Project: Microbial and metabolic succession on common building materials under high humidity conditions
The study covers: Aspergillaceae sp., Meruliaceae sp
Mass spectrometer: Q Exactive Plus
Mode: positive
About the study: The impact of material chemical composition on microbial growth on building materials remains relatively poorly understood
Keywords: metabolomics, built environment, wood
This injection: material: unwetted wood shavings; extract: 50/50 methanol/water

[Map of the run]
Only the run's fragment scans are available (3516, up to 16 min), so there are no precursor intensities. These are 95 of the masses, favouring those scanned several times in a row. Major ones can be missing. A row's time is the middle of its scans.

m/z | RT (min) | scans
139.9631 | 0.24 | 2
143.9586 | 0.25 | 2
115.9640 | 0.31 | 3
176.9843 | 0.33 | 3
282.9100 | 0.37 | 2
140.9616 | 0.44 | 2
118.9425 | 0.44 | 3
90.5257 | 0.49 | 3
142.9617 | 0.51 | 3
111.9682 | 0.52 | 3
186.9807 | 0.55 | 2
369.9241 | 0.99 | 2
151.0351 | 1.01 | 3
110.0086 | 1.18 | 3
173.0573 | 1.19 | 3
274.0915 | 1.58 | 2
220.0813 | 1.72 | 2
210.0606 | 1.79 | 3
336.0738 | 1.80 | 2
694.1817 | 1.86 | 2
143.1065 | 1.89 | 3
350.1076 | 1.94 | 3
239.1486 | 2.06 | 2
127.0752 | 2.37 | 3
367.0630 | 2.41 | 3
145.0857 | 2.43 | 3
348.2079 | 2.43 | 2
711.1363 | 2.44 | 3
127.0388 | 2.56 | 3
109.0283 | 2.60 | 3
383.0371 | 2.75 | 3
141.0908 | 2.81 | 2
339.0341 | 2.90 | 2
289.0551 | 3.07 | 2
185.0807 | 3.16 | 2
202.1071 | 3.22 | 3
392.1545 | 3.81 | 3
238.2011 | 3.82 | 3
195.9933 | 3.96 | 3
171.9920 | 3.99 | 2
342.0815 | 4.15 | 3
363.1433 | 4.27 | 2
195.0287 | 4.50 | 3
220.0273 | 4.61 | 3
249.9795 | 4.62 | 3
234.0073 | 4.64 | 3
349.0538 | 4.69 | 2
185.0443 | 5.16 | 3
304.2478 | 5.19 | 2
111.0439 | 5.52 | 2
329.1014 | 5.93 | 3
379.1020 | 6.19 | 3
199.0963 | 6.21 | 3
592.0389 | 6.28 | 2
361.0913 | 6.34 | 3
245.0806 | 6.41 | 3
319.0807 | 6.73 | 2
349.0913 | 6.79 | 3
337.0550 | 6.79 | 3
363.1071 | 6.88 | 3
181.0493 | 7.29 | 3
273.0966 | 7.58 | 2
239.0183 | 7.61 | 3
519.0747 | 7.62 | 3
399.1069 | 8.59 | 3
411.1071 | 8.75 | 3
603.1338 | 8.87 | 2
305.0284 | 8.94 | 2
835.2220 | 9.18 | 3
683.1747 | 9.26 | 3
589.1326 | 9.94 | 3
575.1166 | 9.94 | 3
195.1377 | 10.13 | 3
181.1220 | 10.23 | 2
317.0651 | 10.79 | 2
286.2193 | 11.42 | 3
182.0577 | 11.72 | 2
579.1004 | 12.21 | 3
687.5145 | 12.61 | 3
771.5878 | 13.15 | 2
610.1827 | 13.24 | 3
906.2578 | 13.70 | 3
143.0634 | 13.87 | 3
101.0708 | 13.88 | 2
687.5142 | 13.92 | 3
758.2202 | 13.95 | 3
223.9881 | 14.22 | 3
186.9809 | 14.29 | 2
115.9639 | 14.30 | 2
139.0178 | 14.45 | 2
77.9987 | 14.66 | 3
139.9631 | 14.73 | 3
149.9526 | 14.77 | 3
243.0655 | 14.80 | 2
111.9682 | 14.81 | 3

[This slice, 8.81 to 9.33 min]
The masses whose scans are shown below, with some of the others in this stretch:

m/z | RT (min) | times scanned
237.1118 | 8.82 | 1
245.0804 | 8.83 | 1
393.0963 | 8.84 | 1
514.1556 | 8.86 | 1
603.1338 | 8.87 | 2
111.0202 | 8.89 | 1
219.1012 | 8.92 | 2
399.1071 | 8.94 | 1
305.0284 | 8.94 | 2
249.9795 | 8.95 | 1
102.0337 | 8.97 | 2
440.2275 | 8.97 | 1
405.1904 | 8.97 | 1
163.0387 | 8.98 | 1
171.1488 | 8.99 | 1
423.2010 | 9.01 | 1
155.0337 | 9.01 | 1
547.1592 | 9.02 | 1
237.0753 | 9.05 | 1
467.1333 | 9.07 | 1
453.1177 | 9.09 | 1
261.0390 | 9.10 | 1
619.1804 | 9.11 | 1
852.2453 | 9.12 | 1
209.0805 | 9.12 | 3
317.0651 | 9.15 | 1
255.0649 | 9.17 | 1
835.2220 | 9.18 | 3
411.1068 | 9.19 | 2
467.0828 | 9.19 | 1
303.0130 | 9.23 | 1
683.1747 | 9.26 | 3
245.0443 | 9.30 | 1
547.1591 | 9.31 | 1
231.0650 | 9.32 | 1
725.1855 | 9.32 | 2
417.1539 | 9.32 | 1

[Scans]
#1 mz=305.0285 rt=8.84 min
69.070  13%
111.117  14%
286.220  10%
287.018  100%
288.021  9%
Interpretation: Best ion formula, uncertain: C14H9O8+. Confidence 0.65.
Structure candidates for C14H8O8 [M+H]+, most likely first:
0.06 O=C(O)c1c(O)c(O)cc2oc3cc(O)cc(O)c3c(=O)c12 (in silico)
0.04 naphthalene-1,4,5,8-tetracarboxylic acid, O=C(O)c1ccc(C(=O)O)c2c(C(=O)O)ccc(C(=O)O)c12
0.90 not listed

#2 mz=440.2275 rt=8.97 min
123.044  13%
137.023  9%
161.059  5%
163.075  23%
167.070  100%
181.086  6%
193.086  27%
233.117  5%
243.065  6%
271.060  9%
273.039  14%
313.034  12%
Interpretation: Likely formula C22H30O8 ([M+NH4]+, ion C22H34NO8+). Confidence 0.95.
Assigned peaks:
123.044 = C7H7O2+
137.023 = C7H5O3+
161.059 = C10H9O2+
163.075 = C10H11O2+
167.070 = C9H11O3+
181.086 = C10H13O3+
193.086 = C11H13O3+
233.117 = C14H17O3+
Structure candidates for C22H30O8 [M+NH4]+, most likely first:
0.34 5,5'-Dimethoxysecoisolariciresinol, COc1cc(CC(CO)C(CO)Cc2cc(OC)c(O)c(OC)c2)cc(OC)c1O
0.05 COc1cc(CC(O)C(O)CC(O)CCc2cc(OC)c(O)c(OC)c2)ccc1O
0.61 not listed

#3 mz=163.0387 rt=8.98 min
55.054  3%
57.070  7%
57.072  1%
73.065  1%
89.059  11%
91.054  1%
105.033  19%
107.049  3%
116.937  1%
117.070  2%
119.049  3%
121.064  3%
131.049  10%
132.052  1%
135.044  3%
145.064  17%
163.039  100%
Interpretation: Ion formula C9H7O3+; adduct and structure open. This scan alone may not settle the call.

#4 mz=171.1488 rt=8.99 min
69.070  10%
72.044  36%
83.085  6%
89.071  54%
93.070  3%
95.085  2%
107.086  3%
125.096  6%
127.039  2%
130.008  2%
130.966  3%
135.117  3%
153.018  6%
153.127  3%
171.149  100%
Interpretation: Tentatively 3-Cyclohexyl-1,1-dimethylurea, CN(C)C(=O)NC1CCCCC1 or a related isomer (C9H18N2O, [M+H]+). Confidence 0.55.
Assigned peaks:
69.070 = C5H9+
72.044 = C3H6NO+
83.085 = C6H11+
89.071 = C3H9N2O+
93.070 = C7H9+
95.085 = C7H11+
107.086 = C8H11+
125.096 = C8H13O+
171.149 = C9H19N2O+ (precursor)
Structure candidates for C9H18N2O [M+H]+, most likely first:
0.30 3-Cyclohexyl-1,1-dimethylurea, CN(C)C(=O)NC1CCCCC1
0.70 not listed

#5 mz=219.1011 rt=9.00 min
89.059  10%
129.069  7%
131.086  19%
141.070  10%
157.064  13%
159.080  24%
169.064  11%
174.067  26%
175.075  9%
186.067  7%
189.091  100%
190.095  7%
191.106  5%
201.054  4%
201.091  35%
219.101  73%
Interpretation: Ion formula C13H15O3+; adduct and structure open. Confidence 1.00.
Assigned peaks:
129.069 = C10H9+
131.086 = C10H11+
141.070 = C11H9+
157.064 = C11H9O+
159.080 = C11H11O+
169.064 = C12H9O+
174.067 = C11H10O2+•
175.075 = C11H11O2+
189.091 = C12H13O2+
191.106 = C12H15O2+
201.091 = C13H13O2+
219.101 = C13H15O3+ (precursor)

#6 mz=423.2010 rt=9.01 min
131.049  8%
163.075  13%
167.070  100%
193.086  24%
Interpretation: Elutes with scan 2, and the two masses fit one molecule, C22H30O8, as [M+NH4]+ there and [M+H]+ here. [M+H]+ of C22H30O8; best candidate, uncertain: 5,5'-Dimethoxysecoisolariciresinol, COc1cc(CC(CO)C(CO)Cc2cc(OC)c(O)c(OC)c2)cc(OC)c1O. Confidence 0.54. Likely class: Dibenzylbutane lignans.
Assigned peaks:
131.049 = C9H7O+
163.075 = C10H11O2+
167.070 = C9H11O3+
193.086 = C11H13O3+
Structure candidates for C22H30O8 [M+H]+, most likely first:
0.54 5,5'-Dimethoxysecoisolariciresinol, COc1cc(CC(CO)C(CO)Cc2cc(OC)c(O)c(OC)c2)cc(OC)c1O
0.04 COc1cc(CC(O)C(O)CC(O)CCc2cc(OC)c(O)c(OC)c2)ccc1O
0.42 not listed

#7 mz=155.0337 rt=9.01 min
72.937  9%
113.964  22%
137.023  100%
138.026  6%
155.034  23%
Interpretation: Tentatively 2,5-dihydroxybenzoic acid, O=C(O)c1cc(O)ccc1O or a related isomer (C7H6O4, [M+H]+). Confidence 0.67.
Assigned peaks:
137.023 = C7H5O3+
155.034 = C7H7O4+ (precursor)
Structure candidates for C7H6O4 [M+H]+, most likely first:
0.05 2,5-dihydroxybenzoic acid, O=C(O)c1cc(O)ccc1O
0.05 2,3-Dihydroxybenzoic acid, O=C(O)c1cccc(O)c1O
0.90 not listed

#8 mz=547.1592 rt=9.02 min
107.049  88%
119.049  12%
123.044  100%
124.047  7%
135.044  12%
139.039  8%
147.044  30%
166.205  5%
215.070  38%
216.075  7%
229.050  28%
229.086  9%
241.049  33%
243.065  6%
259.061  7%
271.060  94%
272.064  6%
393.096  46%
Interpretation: Likely formula C30H26O10 ([M+H]+, ion C30H27O10+). Confidence 0.94. Likely class: Flavonoids.
Assigned peaks:
107.049 = C7H7O+
119.049 = C8H7O+
123.044 = C7H7O2+
135.044 = C8H7O2+
139.039 = C7H7O3+
147.044 = C9H7O2+
215.070 = C13H11O3+
229.050 = C13H9O4+
229.086 = C14H13O3+
241.049 = C14H9O4+
243.065 = C14H11O4+
271.060 = C15H11O5+
393.096 = C22H17O7+

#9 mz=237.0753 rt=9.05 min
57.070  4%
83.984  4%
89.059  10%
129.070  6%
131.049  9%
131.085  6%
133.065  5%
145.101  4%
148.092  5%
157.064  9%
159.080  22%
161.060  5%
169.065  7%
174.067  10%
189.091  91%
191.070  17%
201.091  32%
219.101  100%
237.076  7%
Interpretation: Best ion formula, uncertain: C12H13O5+.

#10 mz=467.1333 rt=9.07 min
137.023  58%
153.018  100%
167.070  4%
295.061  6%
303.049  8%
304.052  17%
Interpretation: Best ion formula, uncertain: C25H23O9+. Confidence 0.64.
Assigned peaks:
137.023 = C7H5O3+
153.018 = C7H5O4+
167.070 = C9H11O3+
303.049 = C15H11O7+
Structure candidates for C25H22O9 [M+H]+, most likely first:
0.17 Neosilyhermin B, COc1cc(C2Oc3c(O)ccc(C4CC(=O)c5c(O)cc(O)cc5O4)c3C2CO)ccc1O
0.83 not listed

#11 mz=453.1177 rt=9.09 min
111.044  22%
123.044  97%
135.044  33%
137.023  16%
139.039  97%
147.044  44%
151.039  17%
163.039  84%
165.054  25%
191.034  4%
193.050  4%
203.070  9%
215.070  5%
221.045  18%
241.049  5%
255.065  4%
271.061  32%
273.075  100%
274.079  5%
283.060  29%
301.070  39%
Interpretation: Likely formula C24H20O9 ([M+H]+, ion C24H21O9+). Confidence 0.94.
Assigned peaks:
111.044 = C6H7O2+
123.044 = C7H7O2+
135.044 = C8H7O2+
137.023 = C7H5O3+
139.039 = C7H7O3+
147.044 = C9H7O2+
151.039 = C8H7O3+
163.039 = C9H7O3+
165.054 = C9H9O3+
191.034 = C10H7O4+
193.050 = C10H9O4+
203.070 = C12H11O3+
215.070 = C13H11O3+
221.045 = C11H9O5+
241.049 = C14H9O4+
255.065 = C15H11O4+
271.061 = C15H11O5+
273.075 = C15H13O5+
283.060 = C16H11O5+
301.070 = C16H13O6+
Structure candidates for C24H20O9 [M+H]+, most likely first:
0.23 Cinchonain-Ib, O=C1CC(c2ccc(O)c(O)c2)c2c(cc(O)c3c2OC(c2ccc(O)c(O)c2)C(O)C3)O1
0.05 O=C(C=Cc1ccc(O)c(O)c1)OC1Cc2c(O)cc(O)cc2OC1c1ccc(O)c(O)c1
0.04 cinchonain Id, O=C1CC(c2ccc(O)c(O)c2)c2c(O)cc3c(c2O1)CC(O)C(c1ccc(O)c(O)c1)O3
0.04 CC(=O)Oc1ccccc1C(=O)OC1Cc2c(O)cc(O)cc2OC1c1ccc(O)c(O)c1
0.64 not listed

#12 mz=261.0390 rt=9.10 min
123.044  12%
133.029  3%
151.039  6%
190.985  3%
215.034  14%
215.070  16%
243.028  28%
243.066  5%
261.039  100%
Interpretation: Ion formula C13H9O6+; adduct and structure open. Confidence 0.99.
Assigned peaks:
133.029 = C8H5O2+
215.034 = C12H7O4+
243.028 = C13H7O5+
261.039 = C13H9O6+ (precursor)
Structure candidates for C13H8O6 [M+H]+, most likely first:
0.14 3,4,7,9-tetrahydroxybenzo[c]chromen-6-one, O=c1oc2c(O)c(O)ccc2c2cc(O)cc(O)c12
0.04 3,4,7,8-tetrahydroxybenzo[c]chromen-6-one, O=c1oc2c(O)c(O)ccc2c2ccc(O)c(O)c12
0.04 3-O-demethylaltenuisol, O=c1oc2cc(O)c(O)cc2c2cc(O)cc(O)c12
0.78 not listed

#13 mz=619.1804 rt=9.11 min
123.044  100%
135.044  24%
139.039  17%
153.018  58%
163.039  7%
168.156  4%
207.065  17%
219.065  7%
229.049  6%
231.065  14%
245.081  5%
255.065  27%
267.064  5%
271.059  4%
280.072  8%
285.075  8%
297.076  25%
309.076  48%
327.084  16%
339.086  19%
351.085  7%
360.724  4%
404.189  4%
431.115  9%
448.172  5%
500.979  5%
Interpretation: Likely formula C33H30O12 ([M+H]+, ion C33H31O12+). Confidence 0.75. Likely class: Flavonoids.
Assigned peaks:
123.044 = C7H7O2+
135.044 = C8H7O2+
139.039 = C7H7O3+
153.018 = C7H5O4+
163.039 = C9H7O3+
207.065 = C11H11O4+
219.065 = C12H11O4+
229.049 = C13H9O4+
231.065 = C13H11O4+
245.081 = C14H13O4+
255.065 = C15H11O4+
267.064 = C16H11O4+
271.059 = C15H11O5+
285.075 = C16H13O5+
297.076 = C17H13O5+
309.076 = C18H13O5+
327.084 = C18H15O6+
339.086 = C19H15O6+
351.085 = C20H15O6+
Structure candidates for C33H30O12 [M+H]+, most likely first:
0.48 CC1(C)OC2Cc3c(O)cc(O)c(C4c5c(O)cc(O)cc5OC(c5ccc(O)c(O)c5)C4O)c3OC2c2cc(O)c(O)cc21
0.52 not listed

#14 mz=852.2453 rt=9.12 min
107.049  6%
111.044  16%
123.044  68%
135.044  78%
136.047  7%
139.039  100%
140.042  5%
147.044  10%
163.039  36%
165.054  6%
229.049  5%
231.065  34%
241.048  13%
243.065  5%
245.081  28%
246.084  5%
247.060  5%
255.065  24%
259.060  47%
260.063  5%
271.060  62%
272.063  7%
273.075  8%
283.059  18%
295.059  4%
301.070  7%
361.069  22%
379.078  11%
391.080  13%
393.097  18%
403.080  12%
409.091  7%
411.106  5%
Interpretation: By mass alone: 139.039 C7H7O3+, 123.044 C7H7O2+, 111.044 C6H7O2+, 107.049 C7H7O+.

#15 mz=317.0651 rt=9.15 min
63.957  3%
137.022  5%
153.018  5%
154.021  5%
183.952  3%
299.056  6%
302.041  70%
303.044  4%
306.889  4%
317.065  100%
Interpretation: Ion formula C16H13O7+; adduct and structure open. Confidence 1.00. Likely class: Flavonoids.
Assigned peaks:
137.022 = C7H5O3+
153.018 = C7H5O4+
299.056 = C16H11O6+
302.041 = C15H10O7+•
317.065 = C16H13O7+ (precursor)

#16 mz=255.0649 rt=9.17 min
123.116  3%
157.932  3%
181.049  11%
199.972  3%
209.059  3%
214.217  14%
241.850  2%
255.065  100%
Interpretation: Ion formula C15H11O4+; adduct and structure open. This scan alone may not settle the call.

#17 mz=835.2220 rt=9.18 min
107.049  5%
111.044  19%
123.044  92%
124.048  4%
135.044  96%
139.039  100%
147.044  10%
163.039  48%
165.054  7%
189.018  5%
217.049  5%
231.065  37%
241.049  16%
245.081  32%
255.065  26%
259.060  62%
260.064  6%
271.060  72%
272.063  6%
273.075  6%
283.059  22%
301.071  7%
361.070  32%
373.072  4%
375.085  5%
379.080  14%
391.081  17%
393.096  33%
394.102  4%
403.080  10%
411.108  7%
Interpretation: Likely formula C45H38O16 ([M+H]+, ion C45H39O16+). Confidence 0.99. Likely class: Flavonoids.
Assigned peaks:
107.049 = C7H7O+
111.044 = C6H7O2+
123.044 = C7H7O2+
135.044 = C8H7O2+
139.039 = C7H7O3+
147.044 = C9H7O2+
163.039 = C9H7O3+
165.054 = C9H9O3+
217.049 = C12H9O4+
231.065 = C13H11O4+
241.049 = C14H9O4+
245.081 = C14H13O4+
255.065 = C15H11O4+
259.060 = C14H11O5+
271.060 = C15H11O5+
273.075 = C15H13O5+
283.059 = C16H11O5+
301.071 = C16H13O6+
361.070 = C21H13O6+
373.072 = C22H13O6+
375.085 = C22H15O6+
379.080 = C21H15O7+
391.081 = C22H15O7+
393.096 = C22H17O7+
403.080 = C23H15O7+
411.108 = C22H19O8+
Structure candidates for C45H38O16 [M+H]+, most likely first:
0.07 Fisetinidol-(4beta->8)-catechin-(6->4beta)-ent-fisetinidol, Oc1ccc2c(c1)OC(c1ccc(O)c(O)c1)C(O)C2c1c(O)c2c(c(C3c4ccc(O)cc4OC(c4ccc(O)c(O)c4)C3O)c1O)OC(c1ccc(O)c(O)c1)C(O)C2
0.04 Oc1ccc(C2c3c(O)c(C4c5ccc(O)cc5OC(c5ccc(O)c(O)c5)C4O)c4c(c3OC(c3ccc(O)c(O)c3)C2O)CC(O)C(c2ccc(O)c(O)c2)O4)c(O)c1
0.89 not listed

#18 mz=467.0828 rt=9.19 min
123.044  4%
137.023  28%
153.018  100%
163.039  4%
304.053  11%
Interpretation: Best ion formula, uncertain: C20H19O13+. Confidence 0.69.
Assigned peaks:
123.044 = C7H7O2+
137.023 = C7H5O3+
153.018 = C7H5O4+
163.039 = C9H7O3+

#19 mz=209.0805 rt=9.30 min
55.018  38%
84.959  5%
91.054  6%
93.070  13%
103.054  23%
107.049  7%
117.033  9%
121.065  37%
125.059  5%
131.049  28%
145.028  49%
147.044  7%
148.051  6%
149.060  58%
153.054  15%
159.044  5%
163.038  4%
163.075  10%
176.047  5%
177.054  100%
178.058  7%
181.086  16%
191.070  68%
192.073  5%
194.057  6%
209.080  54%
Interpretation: C11H12O4, seen as [M+H]+. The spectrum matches Sinapaldehyde, COc1cc(C=CC=O)cc(OC)c1O (MSI level 2).
Assigned peaks:
55.018 = C3H3O+
91.054 = C7H7+ benzyl/tropylium
93.070 = C7H9+
103.054 = C8H7+
107.049 = C7H7O+
117.033 = C8H5O+
121.065 = C8H9O+
131.049 = C9H7O+
145.028 = C9H5O2+
147.044 = C9H7O2+ coumaroyl acylium
149.060 = C9H9O2+
153.054 = C8H9O3+ (*c1cc(OC)c(O)c(OC)c1)
159.044 = C10H7O2+
177.054 = C10H9O3+ feruloyl acylium
191.070 = C11H11O3+
209.080 = C11H13O4+ (precursor)

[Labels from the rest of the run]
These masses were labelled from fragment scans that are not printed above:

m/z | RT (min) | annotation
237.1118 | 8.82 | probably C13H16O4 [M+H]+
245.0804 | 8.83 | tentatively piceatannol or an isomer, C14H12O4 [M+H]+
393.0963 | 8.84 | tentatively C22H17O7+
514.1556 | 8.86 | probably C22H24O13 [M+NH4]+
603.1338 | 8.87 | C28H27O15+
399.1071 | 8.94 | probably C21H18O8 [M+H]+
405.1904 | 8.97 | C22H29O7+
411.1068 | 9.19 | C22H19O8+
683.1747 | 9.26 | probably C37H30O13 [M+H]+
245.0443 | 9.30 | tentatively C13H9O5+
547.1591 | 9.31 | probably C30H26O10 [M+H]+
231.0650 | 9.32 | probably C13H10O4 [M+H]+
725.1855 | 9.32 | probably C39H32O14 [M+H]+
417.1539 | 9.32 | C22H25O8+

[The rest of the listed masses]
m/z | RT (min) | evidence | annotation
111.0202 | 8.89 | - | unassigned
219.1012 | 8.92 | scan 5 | C13H15O3+
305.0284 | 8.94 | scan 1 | tentatively C14H9O8+
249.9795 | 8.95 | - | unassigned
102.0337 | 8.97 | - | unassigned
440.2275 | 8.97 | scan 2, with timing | probably [M+NH4]+ of the molecule that gives 423.2010 (tentatively 5,5'-Dimethoxysecoisolariciresinol)
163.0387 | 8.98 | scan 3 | probably C9H7O3+
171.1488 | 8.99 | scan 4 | tentatively 3-Cyclohexyl-1,1-dimethylurea or an isomer, C9H18N2O [M+H]+
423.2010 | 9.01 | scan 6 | tentatively 5,5'-Dimethoxysecoisolariciresinol, C22H30O8 [M+H]+
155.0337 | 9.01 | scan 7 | tentatively 2,5-dihydroxybenzoic acid or an isomer, C7H6O4 [M+H]+
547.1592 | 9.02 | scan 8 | probably C30H26O10 [M+H]+
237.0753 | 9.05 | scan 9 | tentatively C12H13O5+
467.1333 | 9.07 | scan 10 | tentatively C25H23O9+
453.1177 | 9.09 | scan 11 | probably C24H20O9 [M+H]+
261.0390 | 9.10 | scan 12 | C13H9O6+
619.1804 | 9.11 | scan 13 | probably C33H30O12 [M+H]+
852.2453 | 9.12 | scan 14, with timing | probably [M+NH4]+ of the molecule that gives 835.2220 (C45H38O16)
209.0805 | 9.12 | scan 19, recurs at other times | putatively Sinapaldehyde, C11H12O4 [M+H]+ (perhaps background, or a peak's tail)
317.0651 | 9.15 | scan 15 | C16H13O7+
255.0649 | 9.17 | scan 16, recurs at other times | probably C15H11O4+ (perhaps background, or a peak's tail)
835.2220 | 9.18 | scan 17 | probably C45H38O16 [M+H]+
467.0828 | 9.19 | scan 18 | tentatively C20H19O13+
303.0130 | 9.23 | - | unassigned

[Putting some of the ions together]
- At 9.01 min, 2 masses probably come from one molecule, tentatively 5,5'-Dimethoxysecoisolariciresinol (C22H30O8): 423.2010 [M+H]+ and 440.2275 [M+NH4]+.
- At 9.18 min, 2 masses probably come from one molecule, C45H38O16: 835.2220 [M+H]+ and 852.2453 [M+NH4]+.